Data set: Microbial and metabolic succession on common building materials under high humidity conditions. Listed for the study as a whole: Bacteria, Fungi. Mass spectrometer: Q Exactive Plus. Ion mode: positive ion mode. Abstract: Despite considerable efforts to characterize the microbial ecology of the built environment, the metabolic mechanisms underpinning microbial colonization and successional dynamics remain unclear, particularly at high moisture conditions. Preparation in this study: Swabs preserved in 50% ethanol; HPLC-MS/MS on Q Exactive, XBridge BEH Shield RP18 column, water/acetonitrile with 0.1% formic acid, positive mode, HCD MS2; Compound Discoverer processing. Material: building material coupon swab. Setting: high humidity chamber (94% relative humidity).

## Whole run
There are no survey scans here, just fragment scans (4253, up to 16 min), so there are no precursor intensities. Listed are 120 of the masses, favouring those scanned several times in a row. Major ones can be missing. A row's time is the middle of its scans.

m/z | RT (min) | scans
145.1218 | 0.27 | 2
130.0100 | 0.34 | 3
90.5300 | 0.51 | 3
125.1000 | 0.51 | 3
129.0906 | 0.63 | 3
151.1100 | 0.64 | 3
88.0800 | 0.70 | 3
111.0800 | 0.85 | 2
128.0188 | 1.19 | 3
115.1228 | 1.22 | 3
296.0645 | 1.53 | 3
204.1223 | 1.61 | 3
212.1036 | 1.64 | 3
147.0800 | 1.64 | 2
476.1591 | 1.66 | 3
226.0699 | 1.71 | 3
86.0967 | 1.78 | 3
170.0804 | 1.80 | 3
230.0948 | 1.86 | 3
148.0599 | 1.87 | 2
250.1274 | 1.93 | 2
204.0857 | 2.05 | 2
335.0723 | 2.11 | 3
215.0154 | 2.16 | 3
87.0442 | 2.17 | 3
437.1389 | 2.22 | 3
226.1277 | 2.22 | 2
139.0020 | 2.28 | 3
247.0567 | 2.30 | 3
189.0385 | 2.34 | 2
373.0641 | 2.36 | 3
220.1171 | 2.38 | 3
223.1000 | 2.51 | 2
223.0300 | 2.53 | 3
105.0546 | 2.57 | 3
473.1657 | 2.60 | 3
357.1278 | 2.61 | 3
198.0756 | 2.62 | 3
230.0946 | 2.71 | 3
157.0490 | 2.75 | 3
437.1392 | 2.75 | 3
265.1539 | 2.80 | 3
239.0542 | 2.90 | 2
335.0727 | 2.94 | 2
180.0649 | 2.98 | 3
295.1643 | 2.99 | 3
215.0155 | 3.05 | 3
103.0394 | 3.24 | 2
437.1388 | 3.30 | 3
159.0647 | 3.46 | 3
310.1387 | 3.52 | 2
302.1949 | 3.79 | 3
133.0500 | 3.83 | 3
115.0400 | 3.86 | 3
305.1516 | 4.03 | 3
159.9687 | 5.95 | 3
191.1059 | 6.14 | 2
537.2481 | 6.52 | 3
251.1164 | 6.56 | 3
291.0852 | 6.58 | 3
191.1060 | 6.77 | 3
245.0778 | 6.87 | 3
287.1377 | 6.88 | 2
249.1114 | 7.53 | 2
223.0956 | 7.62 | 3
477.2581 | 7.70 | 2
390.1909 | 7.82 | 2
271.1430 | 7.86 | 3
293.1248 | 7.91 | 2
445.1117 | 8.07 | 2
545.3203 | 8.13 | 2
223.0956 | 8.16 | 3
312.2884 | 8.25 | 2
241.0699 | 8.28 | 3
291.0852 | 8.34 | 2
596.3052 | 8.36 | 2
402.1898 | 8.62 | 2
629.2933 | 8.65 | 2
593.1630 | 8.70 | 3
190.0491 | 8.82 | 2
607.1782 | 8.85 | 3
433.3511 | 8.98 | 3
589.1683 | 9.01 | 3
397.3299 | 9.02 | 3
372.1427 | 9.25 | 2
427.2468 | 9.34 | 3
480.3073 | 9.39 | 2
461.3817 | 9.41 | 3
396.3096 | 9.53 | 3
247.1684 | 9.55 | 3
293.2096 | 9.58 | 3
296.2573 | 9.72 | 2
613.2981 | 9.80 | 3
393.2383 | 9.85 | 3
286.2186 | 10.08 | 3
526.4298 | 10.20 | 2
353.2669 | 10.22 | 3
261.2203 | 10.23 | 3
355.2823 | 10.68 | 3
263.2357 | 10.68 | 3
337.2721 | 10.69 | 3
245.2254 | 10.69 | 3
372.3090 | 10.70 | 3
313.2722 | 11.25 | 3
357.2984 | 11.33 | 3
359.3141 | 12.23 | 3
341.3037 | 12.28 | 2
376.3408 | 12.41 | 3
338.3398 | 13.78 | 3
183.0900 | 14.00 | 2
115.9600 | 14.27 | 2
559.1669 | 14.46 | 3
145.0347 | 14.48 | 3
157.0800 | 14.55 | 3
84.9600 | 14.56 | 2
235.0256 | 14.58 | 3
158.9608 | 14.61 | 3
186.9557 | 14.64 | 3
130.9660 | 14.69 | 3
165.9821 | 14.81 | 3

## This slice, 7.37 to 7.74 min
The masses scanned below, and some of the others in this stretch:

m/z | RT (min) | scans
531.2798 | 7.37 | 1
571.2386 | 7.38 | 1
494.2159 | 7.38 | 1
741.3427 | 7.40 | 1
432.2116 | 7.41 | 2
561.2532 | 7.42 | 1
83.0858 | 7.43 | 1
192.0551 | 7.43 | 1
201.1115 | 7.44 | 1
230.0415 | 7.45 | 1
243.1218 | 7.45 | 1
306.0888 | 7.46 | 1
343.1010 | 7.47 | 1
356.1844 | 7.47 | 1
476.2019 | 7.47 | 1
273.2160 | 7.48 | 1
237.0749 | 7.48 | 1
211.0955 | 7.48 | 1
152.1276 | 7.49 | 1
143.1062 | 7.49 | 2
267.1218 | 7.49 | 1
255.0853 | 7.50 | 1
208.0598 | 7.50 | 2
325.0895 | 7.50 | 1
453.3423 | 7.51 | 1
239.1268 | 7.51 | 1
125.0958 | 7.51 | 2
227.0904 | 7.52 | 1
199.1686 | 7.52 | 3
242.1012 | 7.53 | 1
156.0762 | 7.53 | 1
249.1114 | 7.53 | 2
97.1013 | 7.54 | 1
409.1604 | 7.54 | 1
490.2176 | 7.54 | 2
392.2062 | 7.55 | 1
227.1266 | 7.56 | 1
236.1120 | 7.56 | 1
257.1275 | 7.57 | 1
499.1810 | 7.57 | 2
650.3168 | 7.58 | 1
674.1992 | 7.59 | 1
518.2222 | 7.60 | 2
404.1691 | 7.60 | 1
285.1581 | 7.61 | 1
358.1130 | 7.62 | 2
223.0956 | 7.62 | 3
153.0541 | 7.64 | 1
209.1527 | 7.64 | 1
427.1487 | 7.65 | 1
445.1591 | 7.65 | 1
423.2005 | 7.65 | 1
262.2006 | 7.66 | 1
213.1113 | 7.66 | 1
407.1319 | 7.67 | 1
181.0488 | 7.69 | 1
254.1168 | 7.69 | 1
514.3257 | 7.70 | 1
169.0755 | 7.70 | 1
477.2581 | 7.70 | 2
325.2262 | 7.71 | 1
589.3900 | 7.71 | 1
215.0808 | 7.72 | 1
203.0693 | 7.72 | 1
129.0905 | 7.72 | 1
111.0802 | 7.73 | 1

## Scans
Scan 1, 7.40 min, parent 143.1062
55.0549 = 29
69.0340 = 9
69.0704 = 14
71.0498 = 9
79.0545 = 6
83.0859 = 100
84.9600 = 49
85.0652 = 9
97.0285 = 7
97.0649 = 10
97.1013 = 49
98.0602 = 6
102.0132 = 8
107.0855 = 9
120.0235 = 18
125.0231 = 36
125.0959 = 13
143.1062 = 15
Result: C8H15O2+; most likely C8H14O2 as [M+H]+. No structure assigned.
Fragment ions:
  55.0549 C4H7+ (loss of C4H8O2)
  69.0340 C4H5O+ (loss of C4H10O)
  69.0704 C5H9+ (loss of C3H6O2)
  71.0498 C4H7O+ (loss of C4H8O)
  79.0545 C6H7+
  83.0859 C6H11+ (loss of C2H4O2)
  85.0652 C5H9O+ (loss of C3H6O)
  97.0649 C6H9O+ (loss of C2H6O)
  97.1013 C7H13+ (loss of CH2O2)
  107.0855 C8H11+ (loss of 2 H2O)
  125.0959 C8H13O+ (loss of H2O)
  143.1062 precursor
Ranked candidates for C8H14O2 [M+H]+:
  gamma-Octanolactone, CCCCC1CCC(=O)O1 7%
  CCCC1CCCC(=O)O1 6%
  6-ethyl-4-methyloxan-2-one, CCC1CC(C)CC(=O)O1 4%
  5-butan-2-yloxolan-2-one, CCC(C)C1CCC(=O)O1 3%
  none of these 80%

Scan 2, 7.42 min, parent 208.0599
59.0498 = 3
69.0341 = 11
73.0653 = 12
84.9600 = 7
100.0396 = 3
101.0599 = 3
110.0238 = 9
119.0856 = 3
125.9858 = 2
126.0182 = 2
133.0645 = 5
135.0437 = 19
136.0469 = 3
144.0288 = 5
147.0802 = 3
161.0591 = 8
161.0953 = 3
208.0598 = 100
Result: Ion formula probably C10H10NO4+. Another ion of the same compound would help confirm this.
Fragment ions:
  69.0341 C4H5O+
  100.0396 C4H6NO2+
  110.0238 C5H4NO2+ (loss of C5H6O2)
  126.0182 C5H4NO3+ (loss of C5H6O)
  133.0645 C9H9O+ (loss of CHNO3)
  135.0437 C8H7O2+ (loss of C2H3NO2)
  144.0288 C5H6NO4+ (loss of C5H4)
  208.0598 precursor

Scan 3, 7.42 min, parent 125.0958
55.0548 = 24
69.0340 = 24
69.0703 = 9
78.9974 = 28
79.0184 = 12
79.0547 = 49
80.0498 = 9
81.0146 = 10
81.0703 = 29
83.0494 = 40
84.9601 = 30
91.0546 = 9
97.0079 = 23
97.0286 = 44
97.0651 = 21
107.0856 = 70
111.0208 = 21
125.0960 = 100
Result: C8H13O+; most likely C8H12O as [M+H]+. No structure assigned.
Fragment ions:
  55.0548 C4H7+ (loss of C4H6O)
  69.0340 C4H5O+ (loss of C4H8)
  69.0703 C5H9+ (loss of C3H4O)
  79.0547 C6H7+ (loss of C2H6O)
  81.0703 C6H9+ (loss of C2H4O)
  83.0494 C5H7O+ (loss of C3H6)
  91.0546 C7H7+
  97.0651 C6H9O+ (loss of C2H4)
  107.0856 C8H11+ (loss of H2O)
  125.0960 precursor

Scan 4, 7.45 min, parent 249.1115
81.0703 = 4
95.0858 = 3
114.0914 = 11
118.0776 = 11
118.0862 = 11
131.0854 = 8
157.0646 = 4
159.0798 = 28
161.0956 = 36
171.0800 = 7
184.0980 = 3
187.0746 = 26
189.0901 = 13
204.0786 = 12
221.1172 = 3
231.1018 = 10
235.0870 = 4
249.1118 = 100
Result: The ion is C14H17O4+.
Fragment ions:
  81.0703 C6H9+
  95.0858 C7H11+
  118.0776 C9H10+•
  131.0854 C10H11+
  157.0646 C11H9O+ (loss of C3H8O3)
  159.0798 C11H11O+ (loss of C3H6O3)
  161.0956 C11H13O+ (loss of C3H4O3)
  171.0800 C12H11O+ (loss of C2H6O3)
  187.0746 C12H11O2+ (loss of C2H6O2)
  189.0901 C12H13O2+ (loss of C2H4O2)
  204.0786 C12H12O3+•
  221.1172 C13H17O3+ (loss of CO)
  231.1018 C14H15O3+ (loss of H2O)
  249.1118 precursor

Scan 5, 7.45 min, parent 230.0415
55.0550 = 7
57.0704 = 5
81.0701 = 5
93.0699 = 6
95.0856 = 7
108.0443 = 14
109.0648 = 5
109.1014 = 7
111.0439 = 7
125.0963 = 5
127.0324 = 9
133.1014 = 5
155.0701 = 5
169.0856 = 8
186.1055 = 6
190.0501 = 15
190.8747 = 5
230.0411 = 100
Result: The ion is C10H9NNaO4+. Another ion of the same compound would help confirm this.

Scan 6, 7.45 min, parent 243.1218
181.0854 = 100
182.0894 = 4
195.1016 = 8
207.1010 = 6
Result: C12H19O5+; most likely C12H18O5 as [M+H]+. No structure assigned. This scan alone may not settle the call.
Fragment ions:
  181.0854 C10H13O3+ (loss of C2H6O2)
  195.1016 C11H15O3+ (loss of CH4O2)
  207.1010 C12H15O3+ (loss of 2 H2O)

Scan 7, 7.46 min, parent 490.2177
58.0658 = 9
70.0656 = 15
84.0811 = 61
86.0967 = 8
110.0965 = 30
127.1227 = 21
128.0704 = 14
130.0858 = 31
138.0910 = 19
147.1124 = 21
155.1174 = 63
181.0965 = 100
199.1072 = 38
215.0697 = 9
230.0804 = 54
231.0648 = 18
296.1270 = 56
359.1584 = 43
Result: Fragments with one fitting formula: 147.1124 C6H15N2O2+, 138.0910 C8H12NO+, 128.0704 C6H10NO2+, 127.1227 C7H15N2+, 110.0965 C7H12N+, 86.0967 C5H12N+, 84.0811 C5H10N+, 70.0656 C4H8N+. Formula: undetermined. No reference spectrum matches.

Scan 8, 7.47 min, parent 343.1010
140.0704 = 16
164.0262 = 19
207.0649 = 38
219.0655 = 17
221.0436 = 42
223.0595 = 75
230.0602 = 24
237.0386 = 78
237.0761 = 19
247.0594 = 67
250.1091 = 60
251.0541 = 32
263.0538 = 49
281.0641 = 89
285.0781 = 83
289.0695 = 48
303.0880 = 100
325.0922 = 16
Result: Ion formula probably C15H19O9+.
Fragment ions:
  207.0649 C11H11O4+
  219.0655 C12H11O4+
  221.0436 C11H9O5+
  223.0595 C11H11O5+
  237.0386 C11H9O6+
  237.0761 C12H13O5+
  247.0594 C13H11O5+
  251.0541 C12H11O6+ (loss of C3H8O3)
  263.0538 C13H11O6+
  289.0695 C15H13O6+ (loss of 3 H2O)
  325.0922 C15H17O8+ (loss of H2O)
Ranked candidates for C15H18O9 [M+H]+:
  COc1cc2c(c(OC)c1O)C(=O)OC1C2OC(CO)C(O)C1O 14%
  tris(2-hydroxyethyl) benzene-1,2,4-tricarboxylate, O=C(OCCO)c1ccc(C(=O)OCCO)c(C(=O)OCCO)c1 10%
  COc1cc2c(c(O)c1OC)C1OC(CO)C(O)C(O)C1OC2=O 10%
  O=C1CCOc2cc(O)c(C3OC(CO)C(O)C(O)C3O)c(O)c21 3%
  none of these 63%

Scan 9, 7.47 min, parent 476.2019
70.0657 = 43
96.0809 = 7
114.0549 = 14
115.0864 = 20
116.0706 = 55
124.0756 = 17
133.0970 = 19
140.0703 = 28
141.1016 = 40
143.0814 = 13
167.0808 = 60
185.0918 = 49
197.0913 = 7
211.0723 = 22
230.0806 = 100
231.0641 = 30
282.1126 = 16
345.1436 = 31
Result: Fragments with one fitting formula: 143.0814 C6H11N2O2+, 140.0703 C7H10NO2+, 133.0970 C5H13N2O2+, 124.0756 C7H10NO+, 116.0706 C5H10NO2+, 115.0864 C5H11N2O+, 114.0549 C5H8NO2+, 96.0809 C6H10N+, 70.0657 C4H8N+. Formula: undetermined. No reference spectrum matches.

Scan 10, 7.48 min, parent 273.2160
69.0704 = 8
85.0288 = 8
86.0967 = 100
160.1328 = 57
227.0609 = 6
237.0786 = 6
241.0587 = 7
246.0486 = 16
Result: C14H29N2O3+; most likely C14H28N2O3 as [M+H]+. No structure assigned. Likely class: Carboxylic acids and derivatives.
Fragment ions:
  69.0704 C5H9+
  85.0288 C4H5O2+
  86.0967 C5H12N+
  160.1328 C8H18NO2+

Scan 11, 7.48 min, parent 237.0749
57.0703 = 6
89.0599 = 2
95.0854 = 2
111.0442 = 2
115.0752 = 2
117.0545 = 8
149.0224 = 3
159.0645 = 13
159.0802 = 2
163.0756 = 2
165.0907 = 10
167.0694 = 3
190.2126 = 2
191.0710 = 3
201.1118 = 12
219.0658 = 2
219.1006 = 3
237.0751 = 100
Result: C12H13O5+; most likely C12H12O5 as [M+H]+. No structure assigned.
Fragment ions:
  57.0703 C4H9+
  89.0599 C4H9O2+
  111.0442 C6H7O2+
  117.0545 C5H9O3+
  149.0224 C8H5O3+ (loss of C4H8O2)
  159.0802 C11H11O+ (loss of CH2O4)
  163.0756 C10H11O2+ (loss of C2H2O3)
  165.0907 C10H13O2+ (loss of C2O3)
  167.0694 C9H11O3+ (loss of C3H2O2)
  191.0710 C11H11O3+ (loss of CH2O2)
  219.0658 C12H11O4+ (loss of H2O)
  237.0751 precursor
Ranked candidates for C12H12O5 [M+H]+:
  Radicinin, CC=Cc1cc2c(c(=O)o1)C(=O)C(O)C(C)O2 17%
  CC=Cc1cc2c(c(=O)o1)C(=O)C(O)(CC)O2 3%
  none of these 80%

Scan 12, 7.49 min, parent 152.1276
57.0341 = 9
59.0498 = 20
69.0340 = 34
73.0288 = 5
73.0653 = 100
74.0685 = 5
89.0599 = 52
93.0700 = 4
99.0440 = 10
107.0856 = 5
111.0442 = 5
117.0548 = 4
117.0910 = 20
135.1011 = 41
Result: [M+NH4]+ of C6H14O3, probably 2-(2-Ethoxyethoxy)ethanol, CCOCCOCCO. Likely class: Organooxygen compounds.
Fragment ions:
  57.0341 C3H5O+
  59.0498 C3H7O+
  69.0340 C4H5O+
  73.0288 C3H5O2+
  73.0653 C4H9O+ from *CCOCC
  89.0599 C4H9O2+
  117.0910 C6H13O2+ (loss of H2O + NH3)
  135.1011 C6H15O3+ (loss of NH3)
Ranked candidates for C6H14O3 [M+NH4]+:
  2-(2-Ethoxyethoxy)ethanol, CCOCCOCCO 77%
  none of these 23%

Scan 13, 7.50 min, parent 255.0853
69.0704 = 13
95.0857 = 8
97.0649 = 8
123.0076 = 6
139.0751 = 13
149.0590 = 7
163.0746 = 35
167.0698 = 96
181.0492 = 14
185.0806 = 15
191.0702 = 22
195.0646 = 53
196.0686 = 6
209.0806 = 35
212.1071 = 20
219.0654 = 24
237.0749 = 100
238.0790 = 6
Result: C12H15O6+; most likely C12H14O6 as [M+H]+. No structure assigned.
Fragment ions:
  69.0704 C5H9+
  95.0857 C7H11+
  97.0649 C6H9O+
  139.0751 C8H11O2+
  149.0590 C9H9O2+
  163.0746 C10H11O2+ (loss of C2H4O4)
  167.0698 C9H11O3+ (loss of C3H4O3)
  181.0492 C9H9O4+ (loss of C3H6O2)
  185.0806 C9H13O4+ (loss of C3H2O2)
  191.0702 C11H11O3+ (loss of CH2O2 + H2O)
  195.0646 C10H11O4+ (loss of C2H4O2)
  209.0806 C11H13O4+ (loss of CH2O2)
  219.0654 C12H11O4+ (loss of 2 H2O)
  237.0749 C12H13O5+ (loss of H2O)

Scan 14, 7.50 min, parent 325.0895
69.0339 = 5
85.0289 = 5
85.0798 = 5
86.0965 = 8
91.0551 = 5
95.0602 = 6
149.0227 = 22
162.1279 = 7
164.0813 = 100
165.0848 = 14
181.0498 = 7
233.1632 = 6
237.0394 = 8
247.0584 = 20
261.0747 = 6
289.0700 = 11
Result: Mass differences fit 2 H2O to 289.0700. Fragments with one fitting formula: 95.0602 C5H7N2+, 86.0965 C5H12N+, 85.0289 C4H5O2+, 69.0339 C4H5O+. Candidate ion formulas, none certain: C9H18N4O7P+ 0.15. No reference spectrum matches.

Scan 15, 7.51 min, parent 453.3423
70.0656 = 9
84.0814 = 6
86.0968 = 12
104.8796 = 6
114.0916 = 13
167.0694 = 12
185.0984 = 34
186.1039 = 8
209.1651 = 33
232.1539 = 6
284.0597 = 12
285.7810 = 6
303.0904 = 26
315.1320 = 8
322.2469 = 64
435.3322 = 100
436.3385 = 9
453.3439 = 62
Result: Ion formula probably C24H45N4O4+.
Fragment ions:
  70.0656 C4H8N+
  84.0814 C5H10N+
  86.0968 C5H12N+
  114.0916 C6H12NO+
  167.0694 C9H11O3+
  209.1651 C12H21N2O+
  232.1539 C11H22NO4+
  435.3322 C24H43N4O3+ (loss of H2O)
  453.3439 precursor

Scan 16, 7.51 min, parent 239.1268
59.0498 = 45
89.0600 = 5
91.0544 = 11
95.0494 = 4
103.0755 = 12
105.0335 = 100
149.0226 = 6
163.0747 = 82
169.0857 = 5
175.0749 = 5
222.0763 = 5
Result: C13H19O4+; most likely C13H18O4 as [M+H]+. No structure assigned.
Fragment ions:
  59.0498 C3H7O+
  89.0600 C4H9O2+
  91.0544 C7H7+
  95.0494 C6H7O+
  103.0755 C5H11O2+
  105.0335 C7H5O+
  163.0747 C10H11O2+ (loss of C3H8O2)
  169.0857 C9H13O3+ (loss of C4H6O)
  175.0749 C11H11O2+
Ranked candidates for C13H18O4 [M+H]+:
  2-[2-(2-methoxyethoxy)ethoxy]-1-phenylethanone, COCCOCCOCC(=O)c1ccccc1 14%
  1-(2-hydroxypropoxy)propan-2-yl benzoate, CC(O)COCC(C)OC(=O)c1ccccc1 9%
  none of these 77%

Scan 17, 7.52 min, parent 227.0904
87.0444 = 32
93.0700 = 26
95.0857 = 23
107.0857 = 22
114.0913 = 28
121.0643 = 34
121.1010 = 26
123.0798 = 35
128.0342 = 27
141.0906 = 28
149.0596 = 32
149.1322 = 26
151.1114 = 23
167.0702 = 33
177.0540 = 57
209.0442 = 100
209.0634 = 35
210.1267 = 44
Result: The ion is C11H15O5+.
Fragment ions:
  87.0444 C4H7O2+
  93.0700 C7H9+
  95.0857 C7H11+
  107.0857 C8H11+
  121.0643 C8H9O+
  121.1010 C9H13+
  123.0798 C8H11O+
  141.0906 C8H13O2+ (loss of C3H2O3)
  149.0596 C9H9O2+ (loss of C2H6O3)
  167.0702 C9H11O3+ (loss of C2H4O2)
  177.0540 C10H9O3+
Ranked candidates for C11H14O5 [M+H]+:
  Genipin, COC(=O)C1=COC(O)C2C(CO)=CCC12 11%
  Papyracillic acid A, C=C1C(C)C(C)(O)OC12OC(=O)C=C2OC 7%
  COC(=O)C1=COC(O)C2C1CC1OC12C 6%
  none of these 76%

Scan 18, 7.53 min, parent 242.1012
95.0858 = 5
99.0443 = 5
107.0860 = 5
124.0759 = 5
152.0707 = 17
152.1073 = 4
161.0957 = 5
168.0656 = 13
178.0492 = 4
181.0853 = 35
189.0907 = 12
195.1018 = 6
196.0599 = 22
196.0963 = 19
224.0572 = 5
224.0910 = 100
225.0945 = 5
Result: C11H16NO5+; most likely C11H15NO5 as [M+H]+. No structure assigned.
Fragment ions:
  95.0858 C7H11+
  99.0443 C5H7O2+
  107.0860 C8H11+
  124.0759 C7H10NO+
  152.0707 C8H10NO2+ (loss of C3H6O3)
  152.1073 C9H14NO+ (loss of C2H2O4)
  168.0656 C8H10NO3+ (loss of C3H6O2)
  178.0492 C9H8NO3+
  181.0853 C10H13O3+ (loss of CH3NO2)
  196.0599 C9H10NO4+ (loss of C2H6O)
  196.0963 C10H14NO3+ (loss of CH2O2)
  224.0910 C11H14NO4+ (loss of H2O)

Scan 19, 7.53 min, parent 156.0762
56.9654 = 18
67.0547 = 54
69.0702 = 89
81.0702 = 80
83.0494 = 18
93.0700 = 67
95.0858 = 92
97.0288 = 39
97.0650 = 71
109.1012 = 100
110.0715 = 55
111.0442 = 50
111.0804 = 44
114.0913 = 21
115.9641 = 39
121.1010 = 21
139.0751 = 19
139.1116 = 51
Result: Mass differences fit CH2O2 to 110.0715. Fragments with one fitting formula: 111.0804 C7H11O+, 111.0442 C6H7O2+, 110.0715 C5H8N3+, 97.0288 C5H5O2+, 83.0494 C5H7O+. Formula: undetermined. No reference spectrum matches.

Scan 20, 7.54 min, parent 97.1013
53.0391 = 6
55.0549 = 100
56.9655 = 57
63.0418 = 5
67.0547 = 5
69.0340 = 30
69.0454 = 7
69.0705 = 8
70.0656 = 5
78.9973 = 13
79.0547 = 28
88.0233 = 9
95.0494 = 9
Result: The ion is C7H13+. May be an in-source fragment.

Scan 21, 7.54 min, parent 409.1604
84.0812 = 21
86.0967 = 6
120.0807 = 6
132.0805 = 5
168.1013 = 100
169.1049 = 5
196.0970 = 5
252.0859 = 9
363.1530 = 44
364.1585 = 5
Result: Fragments with one fitting formula: 120.0807 C8H10N+, 86.0967 C5H12N+, 84.0812 C5H10N+. Formula: undetermined. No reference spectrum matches.

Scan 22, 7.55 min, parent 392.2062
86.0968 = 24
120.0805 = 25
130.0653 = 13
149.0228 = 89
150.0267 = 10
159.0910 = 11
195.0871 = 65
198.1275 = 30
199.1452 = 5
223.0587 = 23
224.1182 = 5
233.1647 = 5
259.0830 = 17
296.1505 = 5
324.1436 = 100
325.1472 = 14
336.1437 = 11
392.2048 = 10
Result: Tentatively Roquefortine D, C=CC(C)(C)C12CC3C(=O)NC(Cc4cnc[nH]4)C(=O)N3C1Nc1ccccc12 or a related isomer (C22H25N5O2, [M+H]+). Likely class: Indoles and derivatives.
Fragment ions:
  86.0968 C5H12N+
  120.0805 C8H10N+
  130.0653 C9H8N+
  159.0910 C10H11N2+
  195.0871 C8H11N4O2+
  198.1275 C14H16N+
  224.1182 C14H14N3+
  233.1647 C14H21N2O+
  296.1505 C16H18N5O+ (loss of C6H8O)
  392.2048 precursor

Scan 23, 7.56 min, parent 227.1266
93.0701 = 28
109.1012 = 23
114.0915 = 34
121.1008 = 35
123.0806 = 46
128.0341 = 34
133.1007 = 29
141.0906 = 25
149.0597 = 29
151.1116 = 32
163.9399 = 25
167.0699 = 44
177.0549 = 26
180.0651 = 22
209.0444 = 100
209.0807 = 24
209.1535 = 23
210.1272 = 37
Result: Ion formula probably C12H19O4+.
Fragment ions:
  93.0701 C7H9+
  109.1012 C8H13+
  121.1008 C9H13+
  123.0806 C8H11O+
  133.1007 C10H13+ (loss of C2H6O4)
  141.0906 C8H13O2+ (loss of C4H6O2)
  149.0597 C9H9O2+
  151.1116 C10H15O+ (loss of C2H4O3)
  167.0699 C9H11O3+ (loss of C3H8O)

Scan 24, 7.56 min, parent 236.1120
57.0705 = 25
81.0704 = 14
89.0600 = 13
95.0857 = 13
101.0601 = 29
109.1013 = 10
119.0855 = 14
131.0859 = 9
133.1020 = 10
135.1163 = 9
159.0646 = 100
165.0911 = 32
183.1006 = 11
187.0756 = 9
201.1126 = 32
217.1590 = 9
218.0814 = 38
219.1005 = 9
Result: The ion is C9H18NO6+.
Fragment ions:
  57.0705 C4H9+
  81.0704 C6H9+
  89.0600 C4H9O2+
  95.0857 C7H11+
  101.0601 C5H9O2+
  109.1013 C8H13+
  159.0646 C7H11O4+ (loss of C2H7NO2)
Ranked candidates for C9H14O6 [M+NH4]+:
  triacetin, CC(=O)OCC(COC(C)=O)OC(C)=O 35%
  dimethyl 3-acetyloxypentanedioate, COC(=O)CC(CC(=O)OC)OC(C)=O 4%
  none of these 61%

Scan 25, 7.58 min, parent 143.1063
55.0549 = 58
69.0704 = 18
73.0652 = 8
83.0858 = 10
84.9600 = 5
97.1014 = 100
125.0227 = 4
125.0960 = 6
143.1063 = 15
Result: C8H15O2+; most likely C8H14O2 as [M+H]+. No structure assigned.
Fragment ions:
  55.0549 C4H7+ (loss of C4H8O2)
  69.0704 C5H9+ (loss of C3H6O2)
  73.0652 C4H9O+ (loss of C4H6O)
  83.0858 C6H11+ (loss of C2H4O2)
  97.1014 C7H13+ (loss of CH2O2)
  125.0960 C8H13O+ (loss of H2O)
  143.1063 precursor
Ranked candidates for C8H14O2 [M+H]+:
  CCCC1CCCC(=O)O1 26%
  gamma-Octanolactone, CCCCC1CCC(=O)O1 13%
  6,6-dimethyloxepan-2-one, CC1(C)CCCC(=O)OC1 3%
  none of these 58%

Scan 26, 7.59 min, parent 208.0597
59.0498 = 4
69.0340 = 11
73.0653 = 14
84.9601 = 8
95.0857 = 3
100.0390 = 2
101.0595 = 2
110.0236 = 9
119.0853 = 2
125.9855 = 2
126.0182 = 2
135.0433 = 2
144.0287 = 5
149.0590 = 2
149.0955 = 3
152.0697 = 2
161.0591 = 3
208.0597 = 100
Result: C10H10NO4+; most likely C10H9NO4 as [M+H]+. No structure assigned.

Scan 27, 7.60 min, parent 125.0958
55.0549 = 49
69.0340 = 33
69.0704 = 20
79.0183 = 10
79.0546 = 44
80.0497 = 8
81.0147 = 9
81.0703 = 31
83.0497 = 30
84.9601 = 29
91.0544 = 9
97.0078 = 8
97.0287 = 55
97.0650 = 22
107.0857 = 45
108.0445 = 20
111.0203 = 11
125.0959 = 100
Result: The ion is C8H13O+.
Fragment ions:
  55.0549 C4H7+ (loss of C4H6O)
  69.0340 C4H5O+ (loss of C4H8)
  69.0704 C5H9+ (loss of C3H4O)
  79.0546 C6H7+ (loss of C2H6O)
  81.0703 C6H9+ (loss of C2H4O)
  83.0497 C5H7O+ (loss of C3H6)
  91.0544 C7H7+
  97.0650 C6H9O+ (loss of C2H4)
  107.0857 C8H11+ (loss of H2O)
  125.0959 precursor

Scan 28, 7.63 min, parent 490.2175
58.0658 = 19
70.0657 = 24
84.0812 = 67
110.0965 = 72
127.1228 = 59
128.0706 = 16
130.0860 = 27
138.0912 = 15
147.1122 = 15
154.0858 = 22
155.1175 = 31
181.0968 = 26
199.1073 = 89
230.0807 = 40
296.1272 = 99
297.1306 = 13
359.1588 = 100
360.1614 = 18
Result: Fragments with one fitting formula: 155.1175 C8H15N2O+, 147.1122 C6H15N2O2+, 138.0912 C8H12NO+, 130.0860 C6H12NO2+, 128.0706 C6H10NO2+, 127.1228 C7H15N2+, 110.0965 C7H12N+, 84.0812 C5H10N+, 70.0657 C4H8N+. Formula: undetermined. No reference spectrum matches.

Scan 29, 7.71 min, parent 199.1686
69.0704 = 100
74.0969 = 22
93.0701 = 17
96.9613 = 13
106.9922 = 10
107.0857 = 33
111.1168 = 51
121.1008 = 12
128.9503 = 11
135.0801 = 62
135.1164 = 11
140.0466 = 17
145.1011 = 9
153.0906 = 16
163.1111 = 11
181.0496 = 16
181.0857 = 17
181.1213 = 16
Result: The ion is C12H23O2+.
Fragment ions:
  69.0704 C5H9+
  93.0701 C7H9+
  107.0857 C8H11+
  111.1168 C8H15+ (loss of C4H8O2)
  121.1008 C9H13+
  135.1164 C10H15+

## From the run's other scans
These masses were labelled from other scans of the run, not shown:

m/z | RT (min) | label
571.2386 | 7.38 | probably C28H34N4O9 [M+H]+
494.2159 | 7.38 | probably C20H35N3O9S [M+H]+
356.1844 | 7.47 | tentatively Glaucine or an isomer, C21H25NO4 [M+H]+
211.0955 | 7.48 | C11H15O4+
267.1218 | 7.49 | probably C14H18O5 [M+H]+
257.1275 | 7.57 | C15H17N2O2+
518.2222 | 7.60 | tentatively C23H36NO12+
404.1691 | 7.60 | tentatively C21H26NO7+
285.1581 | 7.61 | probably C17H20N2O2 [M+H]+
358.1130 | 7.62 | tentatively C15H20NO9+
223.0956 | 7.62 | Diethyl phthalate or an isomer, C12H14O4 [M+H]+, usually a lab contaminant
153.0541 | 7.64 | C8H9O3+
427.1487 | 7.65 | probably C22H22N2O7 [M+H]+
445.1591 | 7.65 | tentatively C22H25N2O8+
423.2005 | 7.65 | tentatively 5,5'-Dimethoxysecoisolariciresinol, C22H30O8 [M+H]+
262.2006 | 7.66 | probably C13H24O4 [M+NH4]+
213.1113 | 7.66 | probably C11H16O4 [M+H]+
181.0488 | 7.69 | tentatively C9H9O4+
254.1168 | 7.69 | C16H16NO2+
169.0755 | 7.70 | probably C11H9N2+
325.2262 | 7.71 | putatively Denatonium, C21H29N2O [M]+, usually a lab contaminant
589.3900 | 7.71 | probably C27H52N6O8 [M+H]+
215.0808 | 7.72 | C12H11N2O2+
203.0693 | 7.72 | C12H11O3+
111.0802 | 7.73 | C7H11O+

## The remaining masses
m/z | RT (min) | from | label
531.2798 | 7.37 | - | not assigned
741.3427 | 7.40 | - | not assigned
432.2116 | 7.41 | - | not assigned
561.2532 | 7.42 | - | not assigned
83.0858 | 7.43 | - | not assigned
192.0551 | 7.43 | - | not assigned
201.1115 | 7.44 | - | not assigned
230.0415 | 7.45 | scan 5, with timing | probably [M+Na]+ of the molecule that gives 208.0598 (C10H9NO4)
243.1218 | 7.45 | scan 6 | probably C12H18O5 [M+H]+
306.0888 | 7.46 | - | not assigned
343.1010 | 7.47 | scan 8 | tentatively C15H19O9+
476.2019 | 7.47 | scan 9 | not assigned
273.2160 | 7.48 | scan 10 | probably C14H28N2O3 [M+H]+
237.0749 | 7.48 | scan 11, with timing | probably [M+H-H2O]+ of the molecule that gives 255.0853 (C12H14O6)
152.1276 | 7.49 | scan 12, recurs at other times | likely 2-(2-Ethoxyethoxy)ethanol, C6H14O3 [M+NH4]+, usually a lab contaminant (perhaps background, or a peak's tail)
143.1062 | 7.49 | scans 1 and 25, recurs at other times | probably C8H14O2 [M+H]+ (perhaps background, or a peak's tail)
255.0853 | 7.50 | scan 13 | probably C12H14O6 [M+H]+
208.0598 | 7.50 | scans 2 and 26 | probably C10H9NO4 [M+H]+
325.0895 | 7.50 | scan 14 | not assigned
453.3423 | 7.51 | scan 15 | tentatively C24H45N4O4+
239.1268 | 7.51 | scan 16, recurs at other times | probably C13H18O4 [M+H]+ (perhaps background, or a peak's tail)
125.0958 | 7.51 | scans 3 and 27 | probably C8H12O [M+H]+
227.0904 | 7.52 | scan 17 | C11H15O5+
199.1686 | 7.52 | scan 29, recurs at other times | C12H23O2+ (perhaps background, or a peak's tail)
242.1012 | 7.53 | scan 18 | probably C11H15NO5 [M+H]+
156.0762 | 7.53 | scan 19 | not assigned
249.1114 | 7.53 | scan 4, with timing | probably [M+H-H2O]+ of the molecule that gives 267.1218 (C14H18O5)
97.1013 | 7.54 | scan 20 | probably C7H13+
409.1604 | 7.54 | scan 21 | not assigned
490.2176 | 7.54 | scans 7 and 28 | not assigned
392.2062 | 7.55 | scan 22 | tentatively Roquefortine D or an isomer, C22H25N5O2 [M+H]+
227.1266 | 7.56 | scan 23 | tentatively C12H19O4+
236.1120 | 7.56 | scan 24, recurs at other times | C9H18NO6+ (perhaps background, or a peak's tail)
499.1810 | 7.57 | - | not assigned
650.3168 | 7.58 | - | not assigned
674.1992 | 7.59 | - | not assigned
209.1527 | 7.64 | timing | probably [M+H-2H2O]+ of the molecule that gives 262.2006 (C13H24O4)
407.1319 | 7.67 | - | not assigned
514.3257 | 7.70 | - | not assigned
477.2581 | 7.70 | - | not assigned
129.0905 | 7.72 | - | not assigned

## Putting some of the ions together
- At 7.49 min, 2 masses probably come from one molecule, C14H18O5: 267.1218 [M+H]+ and 249.1114 [M+H-H2O]+.
- At 7.50 min, 2 masses probably come from one molecule, C12H14O6: 255.0853 [M+H]+ and 237.0749 [M+H-H2O]+.
- At 7.50 min, 2 masses probably come from one molecule, C10H9NO4: 208.0598 [M+H]+ and 230.0415 [M+Na]+.
- At 7.66 min, 2 masses probably come from one molecule, C13H24O4: 262.2006 [M+NH4]+ and 209.1527 [M+H-2H2O]+.